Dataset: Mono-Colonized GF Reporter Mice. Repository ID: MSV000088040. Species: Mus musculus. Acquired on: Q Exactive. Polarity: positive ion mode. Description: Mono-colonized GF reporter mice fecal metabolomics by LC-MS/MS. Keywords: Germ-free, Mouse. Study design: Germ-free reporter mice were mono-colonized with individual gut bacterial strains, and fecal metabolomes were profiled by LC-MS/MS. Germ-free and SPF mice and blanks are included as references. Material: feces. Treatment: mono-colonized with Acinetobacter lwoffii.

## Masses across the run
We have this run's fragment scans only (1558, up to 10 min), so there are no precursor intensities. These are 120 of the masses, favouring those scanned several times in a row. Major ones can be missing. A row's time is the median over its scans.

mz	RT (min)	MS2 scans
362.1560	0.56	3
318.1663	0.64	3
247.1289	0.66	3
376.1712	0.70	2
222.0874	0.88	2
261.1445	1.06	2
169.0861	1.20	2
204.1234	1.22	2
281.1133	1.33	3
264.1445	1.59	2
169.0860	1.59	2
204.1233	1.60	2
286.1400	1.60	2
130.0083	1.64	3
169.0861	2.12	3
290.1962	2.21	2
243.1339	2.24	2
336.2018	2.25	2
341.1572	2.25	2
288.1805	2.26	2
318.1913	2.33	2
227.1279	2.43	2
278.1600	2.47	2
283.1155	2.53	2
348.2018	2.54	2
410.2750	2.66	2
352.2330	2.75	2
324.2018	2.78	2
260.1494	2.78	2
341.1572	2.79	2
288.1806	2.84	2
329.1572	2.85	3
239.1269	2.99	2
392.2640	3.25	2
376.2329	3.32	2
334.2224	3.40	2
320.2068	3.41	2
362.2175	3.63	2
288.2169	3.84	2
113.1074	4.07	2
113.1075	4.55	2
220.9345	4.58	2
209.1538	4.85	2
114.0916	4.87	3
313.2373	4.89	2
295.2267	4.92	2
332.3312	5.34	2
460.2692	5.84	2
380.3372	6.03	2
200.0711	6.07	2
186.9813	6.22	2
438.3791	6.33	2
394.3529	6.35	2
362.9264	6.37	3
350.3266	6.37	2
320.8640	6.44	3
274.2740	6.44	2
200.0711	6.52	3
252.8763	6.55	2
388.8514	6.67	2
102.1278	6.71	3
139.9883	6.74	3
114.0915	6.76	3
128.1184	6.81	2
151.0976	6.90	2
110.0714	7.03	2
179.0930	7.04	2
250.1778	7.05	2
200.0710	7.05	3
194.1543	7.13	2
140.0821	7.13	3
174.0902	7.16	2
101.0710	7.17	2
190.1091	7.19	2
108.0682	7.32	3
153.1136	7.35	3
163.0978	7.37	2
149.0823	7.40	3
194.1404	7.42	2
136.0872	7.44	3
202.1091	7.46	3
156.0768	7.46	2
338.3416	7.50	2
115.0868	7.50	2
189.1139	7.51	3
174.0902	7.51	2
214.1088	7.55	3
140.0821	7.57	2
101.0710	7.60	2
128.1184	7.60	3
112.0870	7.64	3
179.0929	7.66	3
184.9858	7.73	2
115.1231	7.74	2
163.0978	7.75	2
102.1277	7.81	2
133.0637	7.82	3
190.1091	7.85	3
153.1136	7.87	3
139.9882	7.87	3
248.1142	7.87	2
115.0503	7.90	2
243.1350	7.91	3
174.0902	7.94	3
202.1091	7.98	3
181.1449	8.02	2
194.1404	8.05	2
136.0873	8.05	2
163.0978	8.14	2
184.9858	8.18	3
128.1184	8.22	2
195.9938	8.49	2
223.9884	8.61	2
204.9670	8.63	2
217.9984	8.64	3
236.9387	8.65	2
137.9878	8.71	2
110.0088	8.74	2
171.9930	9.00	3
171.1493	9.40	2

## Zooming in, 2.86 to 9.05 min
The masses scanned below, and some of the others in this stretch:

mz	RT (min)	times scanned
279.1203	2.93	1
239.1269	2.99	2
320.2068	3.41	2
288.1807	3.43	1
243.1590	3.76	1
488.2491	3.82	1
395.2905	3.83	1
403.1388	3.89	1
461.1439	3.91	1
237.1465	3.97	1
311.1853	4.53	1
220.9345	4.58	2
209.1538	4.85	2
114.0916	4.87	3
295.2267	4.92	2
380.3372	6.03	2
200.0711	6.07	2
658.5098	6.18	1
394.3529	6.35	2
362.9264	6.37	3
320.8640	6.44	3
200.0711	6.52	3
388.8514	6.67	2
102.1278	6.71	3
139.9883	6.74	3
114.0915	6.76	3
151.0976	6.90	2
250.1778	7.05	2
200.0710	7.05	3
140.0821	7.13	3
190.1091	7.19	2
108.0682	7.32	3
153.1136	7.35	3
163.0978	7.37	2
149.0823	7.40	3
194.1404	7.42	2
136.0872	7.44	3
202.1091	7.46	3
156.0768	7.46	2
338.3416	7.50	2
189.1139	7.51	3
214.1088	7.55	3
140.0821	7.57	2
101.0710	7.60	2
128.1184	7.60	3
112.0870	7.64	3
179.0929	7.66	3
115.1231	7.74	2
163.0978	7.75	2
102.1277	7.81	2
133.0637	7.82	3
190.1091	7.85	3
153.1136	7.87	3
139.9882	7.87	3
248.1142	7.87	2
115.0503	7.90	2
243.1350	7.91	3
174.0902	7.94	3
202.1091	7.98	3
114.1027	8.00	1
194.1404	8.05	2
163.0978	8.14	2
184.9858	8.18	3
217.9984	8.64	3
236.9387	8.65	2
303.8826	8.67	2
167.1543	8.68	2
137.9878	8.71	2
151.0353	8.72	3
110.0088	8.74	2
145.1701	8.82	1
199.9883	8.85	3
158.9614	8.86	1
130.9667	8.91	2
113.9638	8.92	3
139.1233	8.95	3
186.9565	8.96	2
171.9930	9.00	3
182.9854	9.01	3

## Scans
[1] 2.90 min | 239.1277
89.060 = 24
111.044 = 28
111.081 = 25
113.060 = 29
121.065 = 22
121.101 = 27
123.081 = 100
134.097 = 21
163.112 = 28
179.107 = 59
Ion formula C13H19O4+; adduct and structure open.
Annotated peaks:
  89.060 C4H9O2+
  111.044 C6H7O2+
  111.081 C7H11O+
  113.060 C6H9O2+
  121.065 C8H9O+
  121.101 C9H13+
  123.081 C8H11O+
  163.112 C11H15O+
  179.107 C11H15O2+

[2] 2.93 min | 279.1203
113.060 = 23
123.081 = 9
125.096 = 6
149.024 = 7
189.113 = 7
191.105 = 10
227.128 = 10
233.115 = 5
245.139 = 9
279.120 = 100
Ion formula C13H20NaO5+; adduct and structure open. Another ion of the same compound would help confirm this.
Annotated peaks:
  113.060 C6H9O2+
  123.081 C8H11O+
  125.096 C8H13O+
  149.024 C8H5O3+
  189.113 C9H17O4+
  191.105 C10H16NaO2+
  227.128 C12H19O4+
  233.115 C12H18NaO3+
  279.120 C13H20NaO5+ precursor

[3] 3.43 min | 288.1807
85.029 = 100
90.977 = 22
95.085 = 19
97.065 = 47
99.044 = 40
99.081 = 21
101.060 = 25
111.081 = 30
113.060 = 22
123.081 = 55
Level 3: CAR 7:1;O | C14H25NO5 | [M+H]+.
Annotated peaks:
  85.029 C4H5O2+
  95.085 C7H11+
  97.065 C6H9O+
  99.044 C5H7O2+
  99.081 C6H11O+
  101.060 C5H9O2+
  111.081 C7H11O+
  113.060 C6H9O2+
  123.081 C8H11O+

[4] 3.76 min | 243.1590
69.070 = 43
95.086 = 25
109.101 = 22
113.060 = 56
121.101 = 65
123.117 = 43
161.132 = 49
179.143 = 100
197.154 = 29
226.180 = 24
Ion C13H23O4+, likely [M+H]+ of C13H22O4; structure open.
Annotated peaks:
  69.070 C5H9+
  95.086 C7H11+
  109.101 C8H13+
  113.060 C6H9O2+
  121.101 C9H13+
  123.117 C9H15+
  161.132 C12H17+
  179.143 C12H19O+
  197.154 C12H21O2+

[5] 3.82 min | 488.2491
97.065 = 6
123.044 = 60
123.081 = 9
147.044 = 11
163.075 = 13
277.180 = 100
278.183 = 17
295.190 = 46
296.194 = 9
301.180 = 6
Ion C23H38NO10+, likely [M+NH4]+ of C23H34O10; structure open.
Annotated peaks:
  97.065 C6H9O+
  123.044 C7H7O2+
  123.081 C8H11O+
  147.044 C9H7O2+
  163.075 C10H11O2+
  277.180 C17H25O3+
  295.190 C17H27O4+

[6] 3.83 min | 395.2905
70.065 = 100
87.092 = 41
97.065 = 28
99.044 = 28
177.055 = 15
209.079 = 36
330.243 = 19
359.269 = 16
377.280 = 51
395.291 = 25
Ion formula C22H39N2O4+; adduct and structure open.
Annotated peaks:
  70.065 C4H8N+
  87.092 C4H11N2+
  97.065 C6H9O+
  99.044 C5H7O2+
  177.055 C10H9O3+
  330.243 C21H32NO2+
  359.269 C22H35N2O2+
  377.280 C22H37N2O3+
  395.291 C22H39N2O4+ precursor

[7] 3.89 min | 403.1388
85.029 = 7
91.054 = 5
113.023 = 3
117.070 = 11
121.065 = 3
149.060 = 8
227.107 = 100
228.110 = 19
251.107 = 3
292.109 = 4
Ion C21H23O8+, likely [M+H]+ of C21H22O8; structure open.
Structure candidates for C21H22O8 [M+H]+, most likely first:
  COc1cc(C=Cc2ccccc2)cc(OC2OC(C(=O)O)C(O)C(O)C2O)c1 (in silico) 0.14
  other 0.86
Annotated peaks:
  85.029 C4H5O2+
  91.054 C7H7+
  117.070 C9H9+
  149.060 C9H9O2+
  227.107 C15H15O2+

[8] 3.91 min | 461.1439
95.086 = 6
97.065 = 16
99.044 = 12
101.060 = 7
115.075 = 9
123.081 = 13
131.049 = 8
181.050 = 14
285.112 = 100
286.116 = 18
Ion C23H25O10+, likely [M+H]+ of C23H24O10; structure open.
Annotated peaks:
  95.086 C7H11+
  97.065 C6H9O+
  99.044 C5H7O2+
  101.060 C5H9O2+
  115.075 C6H11O2+
  123.081 C8H11O+
  131.049 C9H7O+
  181.050 C9H9O4+
  285.112 C17H17O4+

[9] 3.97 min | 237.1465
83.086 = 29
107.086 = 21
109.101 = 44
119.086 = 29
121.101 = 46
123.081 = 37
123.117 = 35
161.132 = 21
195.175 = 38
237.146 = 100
Ion C12H22NaO3+, likely [M+Na]+ of C12H22O3; structure open. Another ion of the same compound would help confirm this.
Annotated peaks:
  83.086 C6H11+
  107.086 C8H11+
  109.101 C8H13+
  119.086 C9H11+
  121.101 C9H13+
  123.081 C8H11O+
  123.117 C9H15+
  161.132 C12H17+
  237.146 C12H22NaO3+ precursor

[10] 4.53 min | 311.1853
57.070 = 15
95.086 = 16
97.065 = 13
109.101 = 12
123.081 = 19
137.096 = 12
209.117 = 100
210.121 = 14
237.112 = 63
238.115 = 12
Ion formula C17H27O5+; adduct and structure open.
Annotated peaks:
  57.070 C4H9+
  95.086 C7H11+
  97.065 C6H9O+
  109.101 C8H13+
  123.081 C8H11O+
  137.096 C9H13O+
  209.117 C12H17O3+
  237.112 C13H17O4+

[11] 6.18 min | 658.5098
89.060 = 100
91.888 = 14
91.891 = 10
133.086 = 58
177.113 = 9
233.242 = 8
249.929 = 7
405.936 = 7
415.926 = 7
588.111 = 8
Ion C33H72NO11+, likely [M+NH4]+ of C33H68O11; structure open. Class: Organooxygen compounds.
Structure candidates for C33H68O11 [M+NH4]+, most likely first:
  C13-Alcohol-10-ethoxylate, CCCCCCCCCCCCCOCCOCCOCCOCCOCCOCCOCCOCCOCCOCCO 0.43
  CCCCCCCCOCCOCCOCCOCCOCCOCCOCCOCCOCCOCCOCCCCC 0.11
  CCCCCCCOCCOCCOCCOCCOCCOCCOCCOCCOCCOCCOCCCCCC 0.10
  CCCCCCCCCCCCOCCOCCCOCCOCCOCCOCCOCCOCCOCCOCCO 0.04
  other 0.32
Annotated peaks:
  89.060 C4H9O2+
  133.086 C6H13O3+
  177.113 C8H17O4+

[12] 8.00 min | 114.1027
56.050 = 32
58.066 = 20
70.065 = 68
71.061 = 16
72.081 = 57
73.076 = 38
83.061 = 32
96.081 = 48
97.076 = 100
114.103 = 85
Ion formula C5H12N3+; adduct and structure open.
Annotated peaks:
  56.050 C3H6N+
  58.066 C3H8N+
  70.065 C4H8N+
  71.061 C3H7N2+
  72.081 C4H10N+
  73.076 C3H9N2+
  83.061 C4H7N2+
  97.076 C5H9N2+
  114.103 C5H12N3+ precursor

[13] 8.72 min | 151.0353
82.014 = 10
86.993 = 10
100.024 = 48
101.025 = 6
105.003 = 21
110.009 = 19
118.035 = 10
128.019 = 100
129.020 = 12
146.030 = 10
Probably not a sample metabolite as such: magnesium adduct ion, MgC5H7N2O2+.

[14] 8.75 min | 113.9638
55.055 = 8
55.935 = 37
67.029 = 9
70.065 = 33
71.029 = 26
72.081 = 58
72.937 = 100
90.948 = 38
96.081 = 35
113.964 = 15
Probably not a sample metabolite as such: iron adduct ion, FeC2H4NO+. A better scan would help confirm this.

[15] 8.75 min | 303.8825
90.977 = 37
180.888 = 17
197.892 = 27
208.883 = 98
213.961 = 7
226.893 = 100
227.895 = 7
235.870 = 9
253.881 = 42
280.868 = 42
Reads as inorganic or metal-containing ion.

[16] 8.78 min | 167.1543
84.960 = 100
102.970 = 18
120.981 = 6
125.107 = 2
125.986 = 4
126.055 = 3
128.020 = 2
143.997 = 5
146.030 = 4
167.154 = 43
Tentative composition C10H19N2+. This spectrum alone may not be enough to confirm it. Some main peaks are unassigned, so the spectrum may be mixed.

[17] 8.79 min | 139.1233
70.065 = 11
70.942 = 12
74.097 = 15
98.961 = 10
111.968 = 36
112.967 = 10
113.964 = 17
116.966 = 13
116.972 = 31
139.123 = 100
Tentative composition C8H15N2+. This spectrum alone may not be enough to confirm it.

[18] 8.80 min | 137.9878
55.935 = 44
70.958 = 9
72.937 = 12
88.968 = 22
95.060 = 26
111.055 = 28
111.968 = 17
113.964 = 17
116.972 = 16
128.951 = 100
Reads as inorganic or metal-containing ion.

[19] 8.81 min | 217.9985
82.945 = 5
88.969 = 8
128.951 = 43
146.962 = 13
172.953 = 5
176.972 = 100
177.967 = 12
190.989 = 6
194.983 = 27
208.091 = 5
Reads as inorganic or metal-containing ion.

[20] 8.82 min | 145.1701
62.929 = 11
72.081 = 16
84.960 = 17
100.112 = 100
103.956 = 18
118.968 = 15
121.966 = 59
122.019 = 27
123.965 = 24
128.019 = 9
Ion C8H21N2+, likely [M+H]+ of C8H20N2; structure open. Some main peaks are unassigned, so the spectrum may be mixed.

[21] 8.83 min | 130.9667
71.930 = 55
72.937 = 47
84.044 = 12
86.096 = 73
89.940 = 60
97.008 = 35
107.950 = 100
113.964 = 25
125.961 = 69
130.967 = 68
Probably not a sample metabolite as such: iron adduct ion, FeC2H5NO2+.

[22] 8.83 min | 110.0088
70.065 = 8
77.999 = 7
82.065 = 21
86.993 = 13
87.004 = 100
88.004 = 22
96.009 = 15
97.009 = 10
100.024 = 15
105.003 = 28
Probably not a sample metabolite as such: magnesium adduct ion, MgC3H4NO2+.

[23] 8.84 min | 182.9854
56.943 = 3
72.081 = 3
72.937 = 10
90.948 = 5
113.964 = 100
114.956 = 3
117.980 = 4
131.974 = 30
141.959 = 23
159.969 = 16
Reads as inorganic or metal-containing ion.

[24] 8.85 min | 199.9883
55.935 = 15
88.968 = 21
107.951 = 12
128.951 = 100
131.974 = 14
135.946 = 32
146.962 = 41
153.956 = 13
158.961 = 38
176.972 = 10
Reads as inorganic or metal-containing ion.

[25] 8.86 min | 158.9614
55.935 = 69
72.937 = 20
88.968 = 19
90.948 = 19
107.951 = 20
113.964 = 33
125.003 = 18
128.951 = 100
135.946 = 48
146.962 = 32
Reads as salt cluster ion.

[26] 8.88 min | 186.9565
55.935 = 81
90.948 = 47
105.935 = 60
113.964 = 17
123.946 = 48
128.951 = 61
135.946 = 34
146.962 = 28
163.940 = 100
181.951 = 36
Reads as inorganic or metal-containing ion.

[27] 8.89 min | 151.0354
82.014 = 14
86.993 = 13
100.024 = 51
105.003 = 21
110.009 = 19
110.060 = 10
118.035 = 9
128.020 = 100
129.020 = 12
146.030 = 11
Probably not a sample metabolite as such: magnesium adduct ion, MgC5H7N2O2+.

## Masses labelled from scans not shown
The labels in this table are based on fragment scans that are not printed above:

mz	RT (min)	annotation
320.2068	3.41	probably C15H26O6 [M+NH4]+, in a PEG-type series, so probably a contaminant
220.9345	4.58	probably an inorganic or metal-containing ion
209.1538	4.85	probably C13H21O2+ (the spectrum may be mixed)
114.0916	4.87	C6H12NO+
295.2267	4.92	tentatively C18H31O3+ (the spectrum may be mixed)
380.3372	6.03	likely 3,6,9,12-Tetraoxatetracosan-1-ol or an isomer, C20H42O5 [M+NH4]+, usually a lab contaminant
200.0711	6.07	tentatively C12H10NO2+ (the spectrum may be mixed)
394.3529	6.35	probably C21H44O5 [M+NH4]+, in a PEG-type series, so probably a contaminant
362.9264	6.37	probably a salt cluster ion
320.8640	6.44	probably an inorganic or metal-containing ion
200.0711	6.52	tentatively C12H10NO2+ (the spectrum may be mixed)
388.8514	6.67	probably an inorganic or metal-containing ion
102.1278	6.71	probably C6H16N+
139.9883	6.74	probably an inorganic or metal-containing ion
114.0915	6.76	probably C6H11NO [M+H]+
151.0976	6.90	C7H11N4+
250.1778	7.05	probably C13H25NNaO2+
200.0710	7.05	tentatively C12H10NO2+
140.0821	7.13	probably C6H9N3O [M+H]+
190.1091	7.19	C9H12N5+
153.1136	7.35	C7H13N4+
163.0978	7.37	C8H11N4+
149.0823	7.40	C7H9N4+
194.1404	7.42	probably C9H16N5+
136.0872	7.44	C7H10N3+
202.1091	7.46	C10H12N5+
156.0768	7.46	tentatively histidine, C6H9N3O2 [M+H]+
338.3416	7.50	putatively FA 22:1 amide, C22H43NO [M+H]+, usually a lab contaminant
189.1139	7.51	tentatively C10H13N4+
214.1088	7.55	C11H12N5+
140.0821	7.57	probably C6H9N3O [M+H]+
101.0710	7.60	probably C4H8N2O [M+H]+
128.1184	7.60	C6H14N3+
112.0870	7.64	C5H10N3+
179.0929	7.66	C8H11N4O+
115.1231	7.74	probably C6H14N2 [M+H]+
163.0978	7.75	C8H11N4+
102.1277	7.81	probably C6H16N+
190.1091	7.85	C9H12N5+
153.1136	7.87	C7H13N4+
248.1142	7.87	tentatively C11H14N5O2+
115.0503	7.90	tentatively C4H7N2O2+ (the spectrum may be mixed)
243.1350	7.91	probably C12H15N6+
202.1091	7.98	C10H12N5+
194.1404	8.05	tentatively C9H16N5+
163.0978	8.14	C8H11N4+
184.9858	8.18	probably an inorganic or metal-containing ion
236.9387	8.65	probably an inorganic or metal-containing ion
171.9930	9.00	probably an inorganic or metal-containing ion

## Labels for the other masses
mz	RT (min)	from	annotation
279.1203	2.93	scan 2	probably C13H20NaO5+
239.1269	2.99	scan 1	C13H19O4+
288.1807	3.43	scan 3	CAR 7:1;O, C14H25NO5 [M+H]+
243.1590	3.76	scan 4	probably C13H22O4 [M+H]+
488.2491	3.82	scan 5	probably C23H34O10 [M+NH4]+
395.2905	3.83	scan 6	C22H39N2O4+
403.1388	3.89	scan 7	probably C21H22O8 [M+H]+
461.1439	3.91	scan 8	probably C23H24O10 [M+H]+
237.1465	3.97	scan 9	probably C12H22O3 [M+Na]+
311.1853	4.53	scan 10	C17H27O5+
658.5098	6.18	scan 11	probably C33H68O11 [M+NH4]+
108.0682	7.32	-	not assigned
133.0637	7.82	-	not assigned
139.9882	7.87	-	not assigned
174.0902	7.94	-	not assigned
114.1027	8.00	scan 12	C5H12N3+
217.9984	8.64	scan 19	probably an inorganic or metal-containing ion
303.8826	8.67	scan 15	probably an inorganic or metal-containing ion
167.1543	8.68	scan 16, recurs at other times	tentatively C10H19N2+ (the spectrum may be mixed) (perhaps background, or a peak's tail)
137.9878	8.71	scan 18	probably an inorganic or metal-containing ion
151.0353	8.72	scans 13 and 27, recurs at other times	probably a magnesium adduct ion (perhaps background, or a peak's tail)
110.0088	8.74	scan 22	probably a magnesium adduct ion
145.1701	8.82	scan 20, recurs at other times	probably C8H20N2 [M+H]+ (the spectrum may be mixed) (perhaps background, or a peak's tail)
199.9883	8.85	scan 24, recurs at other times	probably an inorganic or metal-containing ion (perhaps background, or a peak's tail)
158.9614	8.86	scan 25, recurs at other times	probably a salt cluster ion (perhaps background, or a peak's tail)
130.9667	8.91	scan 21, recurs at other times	probably an iron adduct ion (perhaps background, or a peak's tail)
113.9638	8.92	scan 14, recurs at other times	probably an iron adduct ion (perhaps background, or a peak's tail)
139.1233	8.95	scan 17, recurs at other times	tentatively C8H15N2+ (perhaps background, or a peak's tail)
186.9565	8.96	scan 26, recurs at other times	probably an inorganic or metal-containing ion (perhaps background, or a peak's tail)
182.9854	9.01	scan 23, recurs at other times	probably an inorganic or metal-containing ion (perhaps background, or a peak's tail)